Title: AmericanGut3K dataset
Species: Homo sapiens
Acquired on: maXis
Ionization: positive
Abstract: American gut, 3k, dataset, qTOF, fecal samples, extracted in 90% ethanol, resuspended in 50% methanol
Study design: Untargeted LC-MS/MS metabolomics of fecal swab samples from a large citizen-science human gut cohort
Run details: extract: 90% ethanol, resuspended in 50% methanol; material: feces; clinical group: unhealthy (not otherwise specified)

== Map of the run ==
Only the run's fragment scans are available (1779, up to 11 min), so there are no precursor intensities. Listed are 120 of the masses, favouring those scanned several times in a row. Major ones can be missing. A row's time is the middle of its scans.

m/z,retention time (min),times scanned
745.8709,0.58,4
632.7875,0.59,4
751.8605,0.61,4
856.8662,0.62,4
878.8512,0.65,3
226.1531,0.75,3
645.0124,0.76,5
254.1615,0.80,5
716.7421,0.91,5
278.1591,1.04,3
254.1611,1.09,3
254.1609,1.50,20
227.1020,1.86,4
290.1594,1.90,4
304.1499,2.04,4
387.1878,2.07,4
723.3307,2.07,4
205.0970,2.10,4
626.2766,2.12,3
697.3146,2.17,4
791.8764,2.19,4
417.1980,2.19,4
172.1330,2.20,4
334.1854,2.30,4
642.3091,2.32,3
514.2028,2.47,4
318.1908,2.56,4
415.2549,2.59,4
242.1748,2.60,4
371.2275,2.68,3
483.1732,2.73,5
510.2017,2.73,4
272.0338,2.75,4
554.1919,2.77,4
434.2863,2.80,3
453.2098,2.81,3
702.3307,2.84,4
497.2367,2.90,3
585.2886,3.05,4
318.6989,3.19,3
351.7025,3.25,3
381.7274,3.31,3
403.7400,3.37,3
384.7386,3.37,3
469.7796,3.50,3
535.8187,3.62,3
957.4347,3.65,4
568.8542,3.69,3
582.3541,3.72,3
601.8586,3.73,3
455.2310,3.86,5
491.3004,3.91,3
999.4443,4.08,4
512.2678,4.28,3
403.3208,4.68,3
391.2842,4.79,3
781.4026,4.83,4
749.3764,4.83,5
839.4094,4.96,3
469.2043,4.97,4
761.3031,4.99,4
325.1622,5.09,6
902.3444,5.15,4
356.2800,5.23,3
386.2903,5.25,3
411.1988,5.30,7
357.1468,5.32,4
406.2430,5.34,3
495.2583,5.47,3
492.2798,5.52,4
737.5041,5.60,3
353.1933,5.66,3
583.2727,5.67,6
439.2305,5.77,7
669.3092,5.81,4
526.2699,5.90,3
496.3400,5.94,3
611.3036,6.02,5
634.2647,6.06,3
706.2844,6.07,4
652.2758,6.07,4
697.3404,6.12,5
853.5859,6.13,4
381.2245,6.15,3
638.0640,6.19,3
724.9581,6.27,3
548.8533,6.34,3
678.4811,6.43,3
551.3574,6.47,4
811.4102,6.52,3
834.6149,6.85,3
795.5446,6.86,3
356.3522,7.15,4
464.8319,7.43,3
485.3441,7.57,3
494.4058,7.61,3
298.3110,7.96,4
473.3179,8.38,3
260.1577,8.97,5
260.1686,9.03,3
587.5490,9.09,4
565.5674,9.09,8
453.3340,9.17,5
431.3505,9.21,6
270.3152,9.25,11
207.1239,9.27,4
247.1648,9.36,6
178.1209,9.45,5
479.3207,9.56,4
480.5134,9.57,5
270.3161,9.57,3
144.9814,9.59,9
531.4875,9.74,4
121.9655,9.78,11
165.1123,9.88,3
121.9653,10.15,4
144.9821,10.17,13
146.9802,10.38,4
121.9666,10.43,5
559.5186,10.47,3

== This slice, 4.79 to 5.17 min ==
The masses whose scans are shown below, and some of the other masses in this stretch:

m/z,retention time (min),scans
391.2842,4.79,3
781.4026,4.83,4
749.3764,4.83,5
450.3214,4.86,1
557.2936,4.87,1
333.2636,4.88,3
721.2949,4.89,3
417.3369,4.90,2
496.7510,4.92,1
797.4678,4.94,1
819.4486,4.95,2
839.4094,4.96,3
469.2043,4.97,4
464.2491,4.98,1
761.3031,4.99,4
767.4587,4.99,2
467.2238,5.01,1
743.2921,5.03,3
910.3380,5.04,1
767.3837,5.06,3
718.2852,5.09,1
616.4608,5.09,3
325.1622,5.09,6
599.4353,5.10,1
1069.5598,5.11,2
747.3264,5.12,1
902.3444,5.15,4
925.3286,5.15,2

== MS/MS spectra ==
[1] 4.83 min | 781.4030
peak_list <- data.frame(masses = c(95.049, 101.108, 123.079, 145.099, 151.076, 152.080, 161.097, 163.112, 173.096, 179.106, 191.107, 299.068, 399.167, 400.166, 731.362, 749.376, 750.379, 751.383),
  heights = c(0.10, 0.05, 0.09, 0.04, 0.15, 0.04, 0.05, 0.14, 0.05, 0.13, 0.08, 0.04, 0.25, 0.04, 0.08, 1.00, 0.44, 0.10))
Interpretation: Tentatively 25-O-Desacetyl rifabutin, COC1C=COC2(C)Oc3c(C)c(O)c4c(O)c(c(C=NN5CCN(C)CC5)c(O)c4c3C2=O)NC(=O)C(C)=CC=CC(C)C(O)C(C)C(O)C(C)C(O)C1C (C41H56N4O11, [M+H]+). (p = 0.67).
Ranked candidates for C41H56N4O11 [M+H]+:
25-O-Desacetyl rifabutin, COC1C=COC2(C)Oc3c(C)c(O)c4c(O)c(c(C=NN5CCN(C)CC5)c(O)c4c3C2=O)NC(=O)C(C)=CC=CC(C)C(O)C(C)C(O)C(C)C(O)C1C (67%)
something else (33%)
Fragment ions:
95.049 = C6H7O+
101.108 = C5H13N2+
123.079 = C8H11O+
151.076 = C9H11O2+
163.112 = C11H15O+
173.096 = C12H13O+
179.106 = C11H15O2+
191.107 = C12H15O2+
400.166 = C24H22N3O3+
731.362 = C40H51N4O9+
749.376 = C40H53N4O10+ (CH4O lost)

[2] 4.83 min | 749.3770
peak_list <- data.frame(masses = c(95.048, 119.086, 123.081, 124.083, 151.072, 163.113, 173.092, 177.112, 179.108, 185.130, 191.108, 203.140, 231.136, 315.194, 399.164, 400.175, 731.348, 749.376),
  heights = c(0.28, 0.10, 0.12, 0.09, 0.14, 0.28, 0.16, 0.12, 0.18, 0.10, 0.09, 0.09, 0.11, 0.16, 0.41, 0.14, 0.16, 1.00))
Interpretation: Low-mass fragments fit 123.081 C8H11O+, 119.086 C9H11+.

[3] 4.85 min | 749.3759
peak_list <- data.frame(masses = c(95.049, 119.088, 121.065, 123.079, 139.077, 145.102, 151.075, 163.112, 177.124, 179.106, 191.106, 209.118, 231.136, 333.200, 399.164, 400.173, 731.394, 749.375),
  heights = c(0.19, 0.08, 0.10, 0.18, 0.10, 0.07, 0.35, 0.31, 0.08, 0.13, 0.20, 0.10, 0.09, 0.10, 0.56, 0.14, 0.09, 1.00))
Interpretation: Low-mass fragments fit 163.112 C11H15O+.

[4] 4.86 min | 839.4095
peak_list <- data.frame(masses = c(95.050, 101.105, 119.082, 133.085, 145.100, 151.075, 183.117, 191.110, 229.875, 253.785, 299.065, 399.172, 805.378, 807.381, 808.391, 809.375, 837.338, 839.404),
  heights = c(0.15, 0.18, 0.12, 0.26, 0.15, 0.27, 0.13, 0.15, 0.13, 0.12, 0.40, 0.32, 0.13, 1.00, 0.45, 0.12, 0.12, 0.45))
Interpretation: Tentative composition C43H59N4O13+. (p = 0.58).
Ranked candidates for C43H58N4O13 [M+H]+:
COC1C=COC2(C)Oc3c(C)c(O)c4c(O)c(c(C=[N+]([O-])N5CCN(C)CC5)c(O)c4c3C2=O)NC(=O)C(C)=CC=CC(C)C(O)C(C)C(O)C(C)C(OC(C)=O)C1C (10%)
COC1C=COC2(C)Oc3c(C)c(O)c4c(O)c(c(C=NN5CC[N+](C)([O-])CC5)c(O)c4c3C2=O)NC(=O)C(C)=CC=CC(C)C(O)C(C)C(O)C(C)C(OC(C)=O)C1C (6%)
COC1C=COC2(C)Oc3c(C)c(O)c4c(O)c(c(C=NN5CCN(C)CC5)c(O)c4c3C2=O)NC(=O)C(CO)=CC=CC(C)C(O)C(C)C(O)C(C)C(OC(C)=O)C1C (4%)
something else (80%)
Fragment ions:
119.082 = C4H11N2O2+
145.100 = C11H13+
151.075 = C9H11O2+
183.117 = C14H15+
299.065 = C15H11N2O5+
805.378 = C43H55N3O12+•
807.381 = C42H55N4O12+ (CH4O lost)
808.391 = C42H56N4O12+•
809.375 = C42H55N3O13+•
839.404 = C43H59N4O13+ precursor

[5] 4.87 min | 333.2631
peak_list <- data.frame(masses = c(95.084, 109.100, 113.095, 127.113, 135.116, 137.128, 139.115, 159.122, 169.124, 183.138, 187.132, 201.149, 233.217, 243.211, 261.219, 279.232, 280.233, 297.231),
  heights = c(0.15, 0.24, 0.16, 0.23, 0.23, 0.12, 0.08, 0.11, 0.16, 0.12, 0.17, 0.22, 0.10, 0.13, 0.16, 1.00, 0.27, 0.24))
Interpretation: C18H37O5+; most likely C18H36O5 as [M+H]+. No structure assigned. (p = 0.92).
Ranked candidates for C18H36O5 [M+H]+:
10,11,12-trihydroxyoctadecanoic acid, CCCCCCC(O)C(O)C(O)CCCCCCCCC(=O)O (9%)
9,11,12-trihydroxyoctadecanoic acid, CCCCCCC(O)C(O)CC(O)CCCCCCCC(=O)O (4%)
9,10,12-trihydroxyoctadecanoic acid, CCCCCCC(O)CC(O)C(O)CCCCCCCC(=O)O (4%)
Isophloionolic acid, O=C(O)CCCCCCCC(O)C(O)CCCCCCCCO (3%)
something else (80%)
Fragment ions:
95.084 = C7H11+
109.100 = C8H13+
113.095 = C7H13O+
135.116 = C10H15+
183.138 = C11H19O2+
187.132 = C10H19O3+
201.149 = C11H21O3+
243.211 = C18H27+
261.219 = C18H29O+
279.232 = C18H31O2+ (3 H2O lost)

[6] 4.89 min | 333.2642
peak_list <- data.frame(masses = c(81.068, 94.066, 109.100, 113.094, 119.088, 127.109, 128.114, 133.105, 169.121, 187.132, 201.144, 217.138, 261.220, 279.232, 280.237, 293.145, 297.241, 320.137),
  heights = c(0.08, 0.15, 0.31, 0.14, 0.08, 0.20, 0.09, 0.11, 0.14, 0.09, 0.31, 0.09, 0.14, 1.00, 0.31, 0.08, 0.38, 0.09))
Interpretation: Composition C18H37O5+; not identified further. (p = 0.94).
Ranked candidates for C18H36O5 [M+H]+:
Isophloionolic acid, O=C(O)CCCCCCCC(O)C(O)CCCCCCCCO (15%)
9,10,13-trihydroxystearic acid, CCCCCC(O)CCC(O)C(O)CCCCCCCC(=O)O (3%)
something else (82%)
Fragment ions:
169.121 = C10H17O2+
187.132 = C10H19O3+
261.220 = C18H29O+
279.232 = C18H31O2+ (3 H2O lost)
297.241 = C18H33O3+ (2 H2O lost)

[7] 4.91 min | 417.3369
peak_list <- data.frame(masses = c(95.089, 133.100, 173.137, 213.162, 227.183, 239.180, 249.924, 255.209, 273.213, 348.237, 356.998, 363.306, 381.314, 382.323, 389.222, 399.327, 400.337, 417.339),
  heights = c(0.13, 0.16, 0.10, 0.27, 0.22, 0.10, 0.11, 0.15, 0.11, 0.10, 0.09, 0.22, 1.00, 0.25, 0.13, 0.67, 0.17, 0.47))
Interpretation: Composition C27H45O3+; not identified further. (p = 1.00). Class: Steroids and steroid derivatives.
Ranked candidates for C27H44O3 [M+H]+:
Tacalcitol, C=C1C(=CC=C2CCCC3(C)C2CCC3C(C)CCC(O)C(C)C)CC(O)CC1O (21%)
Secalciferol, C=C1CCC(O)CC1=CC=C1CCCC2(C)C1CCC2C(C)CCC(O)C(C)(C)O (14%)
something else (65%)
Fragment ions:
213.162 = C16H21+
255.209 = C19H27+
363.306 = C27H39+ (3 H2O lost)
381.314 = C27H41O+ (2 H2O lost)
382.323 = C27H42O+•
399.327 = C27H43O2+ (H2O lost)
417.339 = C27H45O3+ precursor

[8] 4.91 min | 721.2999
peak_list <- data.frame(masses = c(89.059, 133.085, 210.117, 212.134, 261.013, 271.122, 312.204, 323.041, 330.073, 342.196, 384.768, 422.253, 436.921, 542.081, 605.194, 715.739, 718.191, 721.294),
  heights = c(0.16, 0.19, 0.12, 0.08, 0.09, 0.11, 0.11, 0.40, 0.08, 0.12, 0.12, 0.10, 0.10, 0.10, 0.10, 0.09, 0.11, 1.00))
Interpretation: Low-mass fragments fit 89.059 C4H9O2+.

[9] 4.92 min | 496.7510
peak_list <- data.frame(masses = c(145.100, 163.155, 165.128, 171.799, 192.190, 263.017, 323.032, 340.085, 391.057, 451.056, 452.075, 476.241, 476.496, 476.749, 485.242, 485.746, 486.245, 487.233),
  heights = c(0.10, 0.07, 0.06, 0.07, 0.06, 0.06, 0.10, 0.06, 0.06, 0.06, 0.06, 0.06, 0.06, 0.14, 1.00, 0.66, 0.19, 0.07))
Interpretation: Low-mass fragments fit 163.155 C6H19N4O+, 145.100 C11H13+.

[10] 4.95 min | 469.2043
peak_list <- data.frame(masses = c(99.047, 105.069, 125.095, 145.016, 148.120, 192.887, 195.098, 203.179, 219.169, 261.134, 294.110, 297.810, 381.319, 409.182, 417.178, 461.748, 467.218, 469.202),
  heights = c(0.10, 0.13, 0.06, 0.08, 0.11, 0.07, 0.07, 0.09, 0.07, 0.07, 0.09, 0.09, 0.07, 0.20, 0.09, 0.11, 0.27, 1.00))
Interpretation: Tentative composition C21H34NaO10+.

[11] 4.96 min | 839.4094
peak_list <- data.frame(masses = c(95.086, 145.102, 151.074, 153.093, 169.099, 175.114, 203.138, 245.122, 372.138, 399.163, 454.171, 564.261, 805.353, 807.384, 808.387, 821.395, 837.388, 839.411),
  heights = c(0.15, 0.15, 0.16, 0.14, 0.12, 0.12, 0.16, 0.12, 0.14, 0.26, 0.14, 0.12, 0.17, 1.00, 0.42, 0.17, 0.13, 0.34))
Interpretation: Mass differences fit H2O to 821.395, CH4O to 807.384. Low-mass fragments fit 145.102 C11H13+, 95.086 C7H11+.

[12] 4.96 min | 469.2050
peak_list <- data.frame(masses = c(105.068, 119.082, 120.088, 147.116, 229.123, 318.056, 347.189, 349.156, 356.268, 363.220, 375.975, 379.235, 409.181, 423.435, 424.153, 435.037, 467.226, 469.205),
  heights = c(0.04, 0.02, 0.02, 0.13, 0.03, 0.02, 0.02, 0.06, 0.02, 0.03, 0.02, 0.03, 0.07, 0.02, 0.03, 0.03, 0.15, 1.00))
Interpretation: Tentative composition C21H34NaO10+. A better scan would help confirm this.

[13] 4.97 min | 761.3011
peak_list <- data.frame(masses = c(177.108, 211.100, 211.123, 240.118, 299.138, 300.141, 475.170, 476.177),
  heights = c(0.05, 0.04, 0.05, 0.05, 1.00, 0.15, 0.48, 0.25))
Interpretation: Tentatively Bilirubin glucuronide, C=CC1=C(C)C(=Cc2[nH]c(Cc3[nH]c(C=C4NC(=O)C(C)=C4C=C)c(C)c3CCC(=O)O)c(CCC(=O)OC3OC(C(=O)O)C(O)C(O)C3O)c2C)NC1=O or a related isomer (C39H44N4O12, [M+H]+). (p = 0.52). Class: Tetrapyrroles and derivatives.
Ranked candidates for C39H44N4O12 [M+H]+:
Bilirubin glucuronide, C=CC1=C(C)C(=Cc2[nH]c(Cc3[nH]c(C=C4NC(=O)C(C)=C4C=C)c(C)c3CCC(=O)O)c(CCC(=O)OC3OC(C(=O)O)C(O)C(O)C3O)c2C)NC1=O (23%)
mono(glucosyluronic acid)bilirubin, C=CC1=C(C)C(=Cc2[nH]c(Cc3[nH]c(C=C4NC(=O)C(C)=C4C=C)c(C)c3CCC(=O)OC3OC(C(=O)O)C(O)C(O)C3O)c(CCC(=O)O)c2C)NC1=O (21%)
C=CC1=C(C)C(=Cc2[nH]c(Cc3[nH]c(C=C4NC(=O)C(C)=C4C=C)c(C)c3CCC(=O)O)c(CCC(=O)OC3C(O)C(O)OC(C(=O)O)C3O)c2C)NC1=O (3%)
C=CC1=C(C)C(=Cc2[nH]c(Cc3[nH]c(C=C4NC(=O)C(C)=C4C=C)c(C)c3CCC(=O)O)c(CCC(=O)OC3C(O)OC(C(=O)O)C(O)C3O)c2C)NC1=O (3%)
something else (50%)
Fragment ions:
211.123 = C14H15N2+
240.118 = C7H18N3O6+
299.138 = C17H19N2O3+
475.170 = C23H27N2O9+
476.177 = C20H30NO12+

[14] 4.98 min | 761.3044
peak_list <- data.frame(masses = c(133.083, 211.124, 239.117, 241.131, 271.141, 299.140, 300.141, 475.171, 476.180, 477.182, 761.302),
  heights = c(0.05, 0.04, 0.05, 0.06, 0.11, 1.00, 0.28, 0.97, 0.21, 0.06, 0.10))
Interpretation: Tentative composition C39H45N4O12+. (p = 0.69).
Fragment ions:
239.117 = C15H15N2O+
299.140 = C17H19N2O3+
476.180 = C26H26N3O6+
761.302 = C39H45N4O12+ precursor

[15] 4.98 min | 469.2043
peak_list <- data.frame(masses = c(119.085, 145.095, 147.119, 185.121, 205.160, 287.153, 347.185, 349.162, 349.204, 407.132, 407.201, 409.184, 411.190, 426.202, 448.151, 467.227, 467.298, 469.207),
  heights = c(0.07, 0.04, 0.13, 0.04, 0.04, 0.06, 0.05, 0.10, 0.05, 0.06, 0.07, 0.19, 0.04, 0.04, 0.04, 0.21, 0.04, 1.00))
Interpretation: Mass differences fit C2H4O2 to 409.184. Low-mass fragments fit 119.085 C9H11+.

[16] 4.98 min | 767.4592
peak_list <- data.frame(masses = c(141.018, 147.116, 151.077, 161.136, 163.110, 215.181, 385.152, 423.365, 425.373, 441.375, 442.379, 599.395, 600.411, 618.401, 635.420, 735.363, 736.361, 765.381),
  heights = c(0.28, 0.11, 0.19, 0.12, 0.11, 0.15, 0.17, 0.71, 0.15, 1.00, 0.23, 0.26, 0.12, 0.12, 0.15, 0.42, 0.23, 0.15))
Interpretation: Composition C41H67O13+; not identified further. A better scan would help confirm this.

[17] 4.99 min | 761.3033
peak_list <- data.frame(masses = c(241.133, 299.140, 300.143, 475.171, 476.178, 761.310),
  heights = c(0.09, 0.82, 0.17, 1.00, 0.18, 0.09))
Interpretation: C39H45N4O12+; most likely C39H44N4O12 as [M+H]+. No structure assigned. (p = 0.85).
Ranked candidates for C39H44N4O12 [M+H]+:
Bilirubin glucuronide, C=CC1=C(C)C(=Cc2[nH]c(Cc3[nH]c(C=C4NC(=O)C(C)=C4C=C)c(C)c3CCC(=O)O)c(CCC(=O)OC3OC(C(=O)O)C(O)C(O)C3O)c2C)NC1=O (22%)
mono(glucosyluronic acid)bilirubin, C=CC1=C(C)C(=Cc2[nH]c(Cc3[nH]c(C=C4NC(=O)C(C)=C4C=C)c(C)c3CCC(=O)OC3OC(C(=O)O)C(O)C(O)C3O)c(CCC(=O)O)c2C)NC1=O (13%)
C=CC1=C(C)C(=Cc2[nH]c(Cc3[nH]c(C=C4NC(=O)C(C)=C4C=C)c(C)c3CCC(=O)O)c(CCC(=O)OC3C(O)OC(C(=O)O)C(O)C3O)c2C)NC1=O (12%)
C=CC1=C(C)C(=Cc2[nH]c(Cc3[nH]c(C=C4NC(=O)C(C)=C4C=C)c(C)c3CCC(=O)OC3C(O)C(O)OC(C(=O)O)C3O)c(CCC(=O)O)c2C)NC1=O (4%)
C=CC1=C(C)C(=Cc2[nH]c(Cc3[nH]c(C=C4NC(=O)C(C)=C4C=C)c(C)c3CCC(=O)O)c(CCC(=O)OC3C(O)C(O)OC(C(=O)O)C3O)c2C)NC1=O (3%)
something else (46%)
Fragment ions:
241.133 = C15H17N2O+
299.140 = C17H19N2O3+
761.310 = C39H45N4O12+ precursor

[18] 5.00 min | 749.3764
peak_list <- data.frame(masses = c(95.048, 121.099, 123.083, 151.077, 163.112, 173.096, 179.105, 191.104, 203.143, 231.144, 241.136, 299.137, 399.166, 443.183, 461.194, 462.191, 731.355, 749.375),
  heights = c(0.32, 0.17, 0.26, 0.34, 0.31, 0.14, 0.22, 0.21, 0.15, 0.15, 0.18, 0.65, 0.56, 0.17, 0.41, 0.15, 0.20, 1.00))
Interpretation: Low-mass fragments fit 163.112 C11H15O+.

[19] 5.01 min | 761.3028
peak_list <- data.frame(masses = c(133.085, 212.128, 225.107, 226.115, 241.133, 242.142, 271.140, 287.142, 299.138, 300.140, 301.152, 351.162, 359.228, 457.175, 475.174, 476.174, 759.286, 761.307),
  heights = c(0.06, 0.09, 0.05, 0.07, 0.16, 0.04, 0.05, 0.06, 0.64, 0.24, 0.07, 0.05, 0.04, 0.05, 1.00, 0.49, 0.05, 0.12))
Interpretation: C39H45N4O12+; most likely C39H44N4O12 as [M+H]+. No structure assigned. (p = 0.87).
Ranked candidates for C39H44N4O12 [M+H]+:
Bilirubin glucuronide, C=CC1=C(C)C(=Cc2[nH]c(Cc3[nH]c(C=C4NC(=O)C(C)=C4C=C)c(C)c3CCC(=O)O)c(CCC(=O)OC3OC(C(=O)O)C(O)C(O)C3O)c2C)NC1=O (25%)
mono(glucosyluronic acid)bilirubin, C=CC1=C(C)C(=Cc2[nH]c(Cc3[nH]c(C=C4NC(=O)C(C)=C4C=C)c(C)c3CCC(=O)OC3OC(C(=O)O)C(O)C(O)C3O)c(CCC(=O)O)c2C)NC1=O (21%)
C=CC1=C(C)C(=Cc2[nH]c(Cc3[nH]c(C=C4NC(=O)C(C)=C4C=C)c(C)c3CCC(=O)O)c(CCC(=O)OC3C(O)OC(C(=O)O)C(O)C3O)c2C)NC1=O (6%)
something else (48%)
Fragment ions:
212.128 = C11H18NO3+
225.107 = C7H17N2O6+
241.133 = C15H17N2O+
271.140 = C11H19N4O4+
287.142 = C21H19O+
299.138 = C17H19N2O3+
359.228 = C16H31N4O5+
476.174 = C20H30NO12+
761.307 = C39H45N4O12+ precursor

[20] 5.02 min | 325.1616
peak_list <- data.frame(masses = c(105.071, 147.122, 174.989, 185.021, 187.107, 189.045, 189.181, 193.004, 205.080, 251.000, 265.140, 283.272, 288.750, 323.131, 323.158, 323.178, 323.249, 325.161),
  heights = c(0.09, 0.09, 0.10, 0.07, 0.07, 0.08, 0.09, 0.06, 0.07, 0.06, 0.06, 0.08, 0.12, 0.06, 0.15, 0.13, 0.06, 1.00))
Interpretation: Tentative composition C15H26NaO6+. A better scan would help confirm this.

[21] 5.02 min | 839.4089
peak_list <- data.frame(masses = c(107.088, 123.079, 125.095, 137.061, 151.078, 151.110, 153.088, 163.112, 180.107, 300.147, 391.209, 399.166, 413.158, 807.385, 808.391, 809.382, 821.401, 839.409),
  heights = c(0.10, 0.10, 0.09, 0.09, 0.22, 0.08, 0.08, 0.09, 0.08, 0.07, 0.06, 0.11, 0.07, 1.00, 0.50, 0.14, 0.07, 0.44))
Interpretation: Tentative composition C43H59N4O13+.

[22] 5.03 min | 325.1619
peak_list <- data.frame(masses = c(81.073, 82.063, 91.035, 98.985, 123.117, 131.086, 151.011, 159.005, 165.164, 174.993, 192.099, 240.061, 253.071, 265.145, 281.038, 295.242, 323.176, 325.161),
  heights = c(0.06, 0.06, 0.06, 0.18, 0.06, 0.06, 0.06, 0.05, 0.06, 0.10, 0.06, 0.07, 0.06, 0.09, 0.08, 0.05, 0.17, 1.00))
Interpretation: Tentative composition C15H26NaO6+. A better scan would help confirm this.

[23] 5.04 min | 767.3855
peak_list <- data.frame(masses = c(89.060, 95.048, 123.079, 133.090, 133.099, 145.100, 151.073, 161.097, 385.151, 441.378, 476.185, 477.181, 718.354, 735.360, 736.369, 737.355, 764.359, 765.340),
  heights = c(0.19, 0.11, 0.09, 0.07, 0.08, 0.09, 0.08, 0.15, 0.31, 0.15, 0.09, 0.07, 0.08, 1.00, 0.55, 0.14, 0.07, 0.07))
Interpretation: Mass differences fit CH4O to 735.360. Low-mass fragments fit 89.060 C4H9O2+.

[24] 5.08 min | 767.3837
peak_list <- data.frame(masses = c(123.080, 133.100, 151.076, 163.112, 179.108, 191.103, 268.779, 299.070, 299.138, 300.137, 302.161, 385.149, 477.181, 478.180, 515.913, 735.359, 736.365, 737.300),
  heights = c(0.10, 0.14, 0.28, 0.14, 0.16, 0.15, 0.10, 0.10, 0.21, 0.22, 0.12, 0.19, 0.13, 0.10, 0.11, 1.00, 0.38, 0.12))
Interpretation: Low-mass fragments fit 163.112 C11H15O+, 123.080 C8H11O+.

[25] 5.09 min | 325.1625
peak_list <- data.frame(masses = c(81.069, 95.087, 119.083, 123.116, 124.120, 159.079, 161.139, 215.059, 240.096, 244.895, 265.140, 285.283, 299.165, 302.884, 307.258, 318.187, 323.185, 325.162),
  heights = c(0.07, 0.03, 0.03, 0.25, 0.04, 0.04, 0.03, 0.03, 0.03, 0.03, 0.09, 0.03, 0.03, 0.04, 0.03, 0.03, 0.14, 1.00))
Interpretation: Tentative composition C15H26NaO6+. (p = 0.80).
Fragment ions:
81.069 = C6H9+
123.116 = C9H15+
159.079 = C11H11O+
265.140 = C13H22NaO4+ (C2H4O2 lost)
325.162 = C15H26NaO6+ precursor

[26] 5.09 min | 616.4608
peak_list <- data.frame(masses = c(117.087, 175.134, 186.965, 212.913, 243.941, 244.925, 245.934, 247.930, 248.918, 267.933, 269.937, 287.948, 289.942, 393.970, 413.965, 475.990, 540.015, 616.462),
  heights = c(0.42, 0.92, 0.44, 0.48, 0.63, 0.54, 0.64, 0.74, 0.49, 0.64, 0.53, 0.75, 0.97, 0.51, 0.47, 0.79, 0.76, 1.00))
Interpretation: Tentative composition C30H66NO11+. A better scan would help confirm this. Much of the strong signal is not assigned to this ion.

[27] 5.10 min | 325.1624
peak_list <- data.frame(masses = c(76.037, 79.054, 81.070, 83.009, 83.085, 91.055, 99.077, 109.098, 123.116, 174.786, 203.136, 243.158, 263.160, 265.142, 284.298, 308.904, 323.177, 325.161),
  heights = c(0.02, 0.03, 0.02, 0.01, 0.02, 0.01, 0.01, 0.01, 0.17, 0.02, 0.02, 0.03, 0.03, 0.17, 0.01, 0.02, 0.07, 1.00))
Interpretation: C15H26NaO6+; most likely C15H26O6 as [M+Na]+. No structure assigned. (p = 0.93).
Ranked candidates for C15H26O6 [M+Na]+:
2,2-bis(acetyloxymethyl)heptyl acetate, CCCCCC(COC(C)=O)(COC(C)=O)COC(C)=O (8%)
(3,6-diacetyloxy-2,4-dimethylheptyl) acetate, CC(=O)OCC(C)C(OC(C)=O)C(C)CC(C)OC(C)=O (8%)
something else (84%)
Fragment ions:
79.054 = C6H7+
81.070 = C6H9+
83.009 = C2H4NaO2+
83.085 = C6H11+
91.055 = C7H7+
123.116 = C9H15+
243.158 = C13H23O4+ (C2H3NaO2 lost)
263.160 = C14H24NaO3+ (CH2O3 lost)
325.161 = C15H26NaO6+ precursor

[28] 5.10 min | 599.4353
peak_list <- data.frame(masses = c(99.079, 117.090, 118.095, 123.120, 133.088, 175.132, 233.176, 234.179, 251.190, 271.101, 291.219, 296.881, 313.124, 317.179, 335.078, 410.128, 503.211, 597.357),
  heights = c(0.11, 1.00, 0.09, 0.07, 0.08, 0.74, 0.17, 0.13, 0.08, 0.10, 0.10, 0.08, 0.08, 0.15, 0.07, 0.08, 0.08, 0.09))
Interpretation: Tentatively PPG (10), CC(O)COC(C)COC(C)COC(C)COC(C)COC(C)COC(C)COC(C)COC(C)COC(C)CO (C30H62O11, [M+H]+). (p = 0.55).
Ranked candidates for C30H62O11 [M+H]+:
PPG (10), CC(O)COC(C)COC(C)COC(C)COC(C)COC(C)COC(C)COC(C)COC(C)COC(C)CO (55%)
CC(O)COC(C)COC(C)COC(C)COC(C)COCC(C)OCC(C)OCC(C)OCC(C)OCC(C)O (16%)
something else (29%)
Fragment ions:
99.079 = C6H11O+
117.090 = C6H13O2+
175.132 = C9H19O3+
271.101 = C9H19O9+

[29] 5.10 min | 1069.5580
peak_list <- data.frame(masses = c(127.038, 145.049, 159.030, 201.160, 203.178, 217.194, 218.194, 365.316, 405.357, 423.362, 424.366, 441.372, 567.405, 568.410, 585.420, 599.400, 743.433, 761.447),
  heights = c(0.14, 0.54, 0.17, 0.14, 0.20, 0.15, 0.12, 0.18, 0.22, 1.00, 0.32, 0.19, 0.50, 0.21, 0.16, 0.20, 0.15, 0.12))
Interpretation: Tentatively Soyasaponin bg, CC1=C(O)C(=O)CC(OC2CC(C)(C)CC3C4=CCC5C6(C)CCC(OC7OC(C(=O)O)C(O)C(O)C7OC7OC(CO)C(O)C(O)C7OC7OC(C)C(O)C(O)C7O)C(C)(CO)C6CCC5(C)C4(C)CCC23C)O1 or a related isomer (C54H84O21, [M+H]+). (p = 0.68).
Fragment ions:
127.038 = C6H7O3+
145.049 = C6H9O4+
203.178 = C15H23+
217.194 = C16H25+
405.357 = C23H49O5+
423.362 = C30H47O+
441.372 = C30H49O2+
599.400 = C29H59O12+
743.433 = C42H63O11+

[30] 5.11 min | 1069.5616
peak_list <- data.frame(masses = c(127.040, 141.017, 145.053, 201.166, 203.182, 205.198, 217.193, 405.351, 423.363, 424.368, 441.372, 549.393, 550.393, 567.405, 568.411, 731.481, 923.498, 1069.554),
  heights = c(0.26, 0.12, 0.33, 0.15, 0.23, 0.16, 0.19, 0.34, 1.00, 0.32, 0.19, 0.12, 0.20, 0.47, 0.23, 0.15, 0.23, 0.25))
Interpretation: [M+H]+ of C54H84O21; probably Soyasaponin bg, CC1=C(O)C(=O)CC(OC2CC(C)(C)CC3C4=CCC5C6(C)CCC(OC7OC(C(=O)O)C(O)C(O)C7OC7OC(CO)C(O)C(O)C7OC7OC(C)C(O)C(O)C7O)C(C)(CO)C6CCC5(C)C4(C)CCC23C)O1 or a near isomer.

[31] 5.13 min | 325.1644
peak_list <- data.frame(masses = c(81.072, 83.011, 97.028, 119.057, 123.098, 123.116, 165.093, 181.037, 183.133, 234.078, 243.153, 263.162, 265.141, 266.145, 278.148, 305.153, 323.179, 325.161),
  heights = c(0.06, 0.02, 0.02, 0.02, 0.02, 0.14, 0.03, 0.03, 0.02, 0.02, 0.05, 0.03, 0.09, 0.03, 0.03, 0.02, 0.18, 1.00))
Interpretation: Tentative composition C15H26NaO6+. A better scan would help confirm this.

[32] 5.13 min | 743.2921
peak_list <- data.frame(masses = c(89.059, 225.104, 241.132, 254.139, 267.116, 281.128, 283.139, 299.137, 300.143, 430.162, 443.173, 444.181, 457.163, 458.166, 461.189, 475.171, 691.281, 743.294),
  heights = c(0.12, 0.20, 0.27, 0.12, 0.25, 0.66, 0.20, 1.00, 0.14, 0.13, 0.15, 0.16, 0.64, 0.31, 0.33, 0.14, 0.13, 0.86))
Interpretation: Tentative composition C39H43N4O11+. (p = 0.61). Class: Tetrapyrroles and derivatives.
Fragment ions:
241.132 = C15H17N2O+
254.139 = C13H20NO4+
281.128 = C17H17N2O2+
299.137 = C17H19N2O3+
300.143 = C14H22NO6+
444.181 = C27H26NO5+
743.294 = C39H43N4O11+ precursor

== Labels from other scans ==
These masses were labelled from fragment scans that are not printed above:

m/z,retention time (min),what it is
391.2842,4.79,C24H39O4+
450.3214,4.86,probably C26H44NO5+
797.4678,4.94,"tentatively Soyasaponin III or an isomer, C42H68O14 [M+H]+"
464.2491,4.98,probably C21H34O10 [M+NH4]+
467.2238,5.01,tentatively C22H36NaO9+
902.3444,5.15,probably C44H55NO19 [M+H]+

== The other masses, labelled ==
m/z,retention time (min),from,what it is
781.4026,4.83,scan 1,"tentatively 25-O-Desacetyl rifabutin, C41H56N4O11 [M+H]+"
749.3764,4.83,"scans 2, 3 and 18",unassigned
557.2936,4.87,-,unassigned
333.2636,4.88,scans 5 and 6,probably C18H36O5 [M+H]+
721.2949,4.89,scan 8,unassigned
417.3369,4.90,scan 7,C27H45O3+
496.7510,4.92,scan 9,unassigned
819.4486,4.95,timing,probably [M+Na]+ of the molecule that gives 797.4678 (tentatively Soyasaponin III or an isomer)
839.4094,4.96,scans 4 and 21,tentatively C43H59N4O13+
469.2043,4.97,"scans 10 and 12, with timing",probably [M+Na]+ of the molecule that gives 464.2491 (C21H34O10)
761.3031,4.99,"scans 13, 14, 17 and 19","tentatively Bilirubin glucuronide or an isomer, C39H44N4O12 [M+H]+"
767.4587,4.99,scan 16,probably C41H67O13+
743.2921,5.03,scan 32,tentatively C39H43N4O11+
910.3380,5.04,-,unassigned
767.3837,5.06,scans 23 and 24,unassigned
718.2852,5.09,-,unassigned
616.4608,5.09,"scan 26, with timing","probably [M+NH4]+ of the molecule that gives 599.4353 (tentatively PPG (10)), usually a lab contaminant"
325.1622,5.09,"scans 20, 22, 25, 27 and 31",probably C15H26O6 [M+Na]+
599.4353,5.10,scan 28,"tentatively PPG (10), C30H62O11 [M+H]+, usually a lab contaminant"
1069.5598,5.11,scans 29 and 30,"likely Soyasaponin bg or an isomer, C54H84O21 [M+H]+"
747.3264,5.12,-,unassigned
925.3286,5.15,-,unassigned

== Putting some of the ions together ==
- At 4.94 min, 2 masses probably come from one molecule, tentatively Soyasaponin III or an isomer (C42H68O14): 797.4678 [M+H]+ and 819.4486 [M+Na]+.
- At 4.98 min, 2 masses probably come from one molecule, C21H34O10: 464.2491 [M+NH4]+ and 469.2043 [M+Na]+.
- At 5.10 min, 2 masses probably come from one molecule, tentatively PPG (10) (C30H62O11), usually a lab contaminant: 599.4353 [M+H]+ and 616.4608 [M+NH4]+.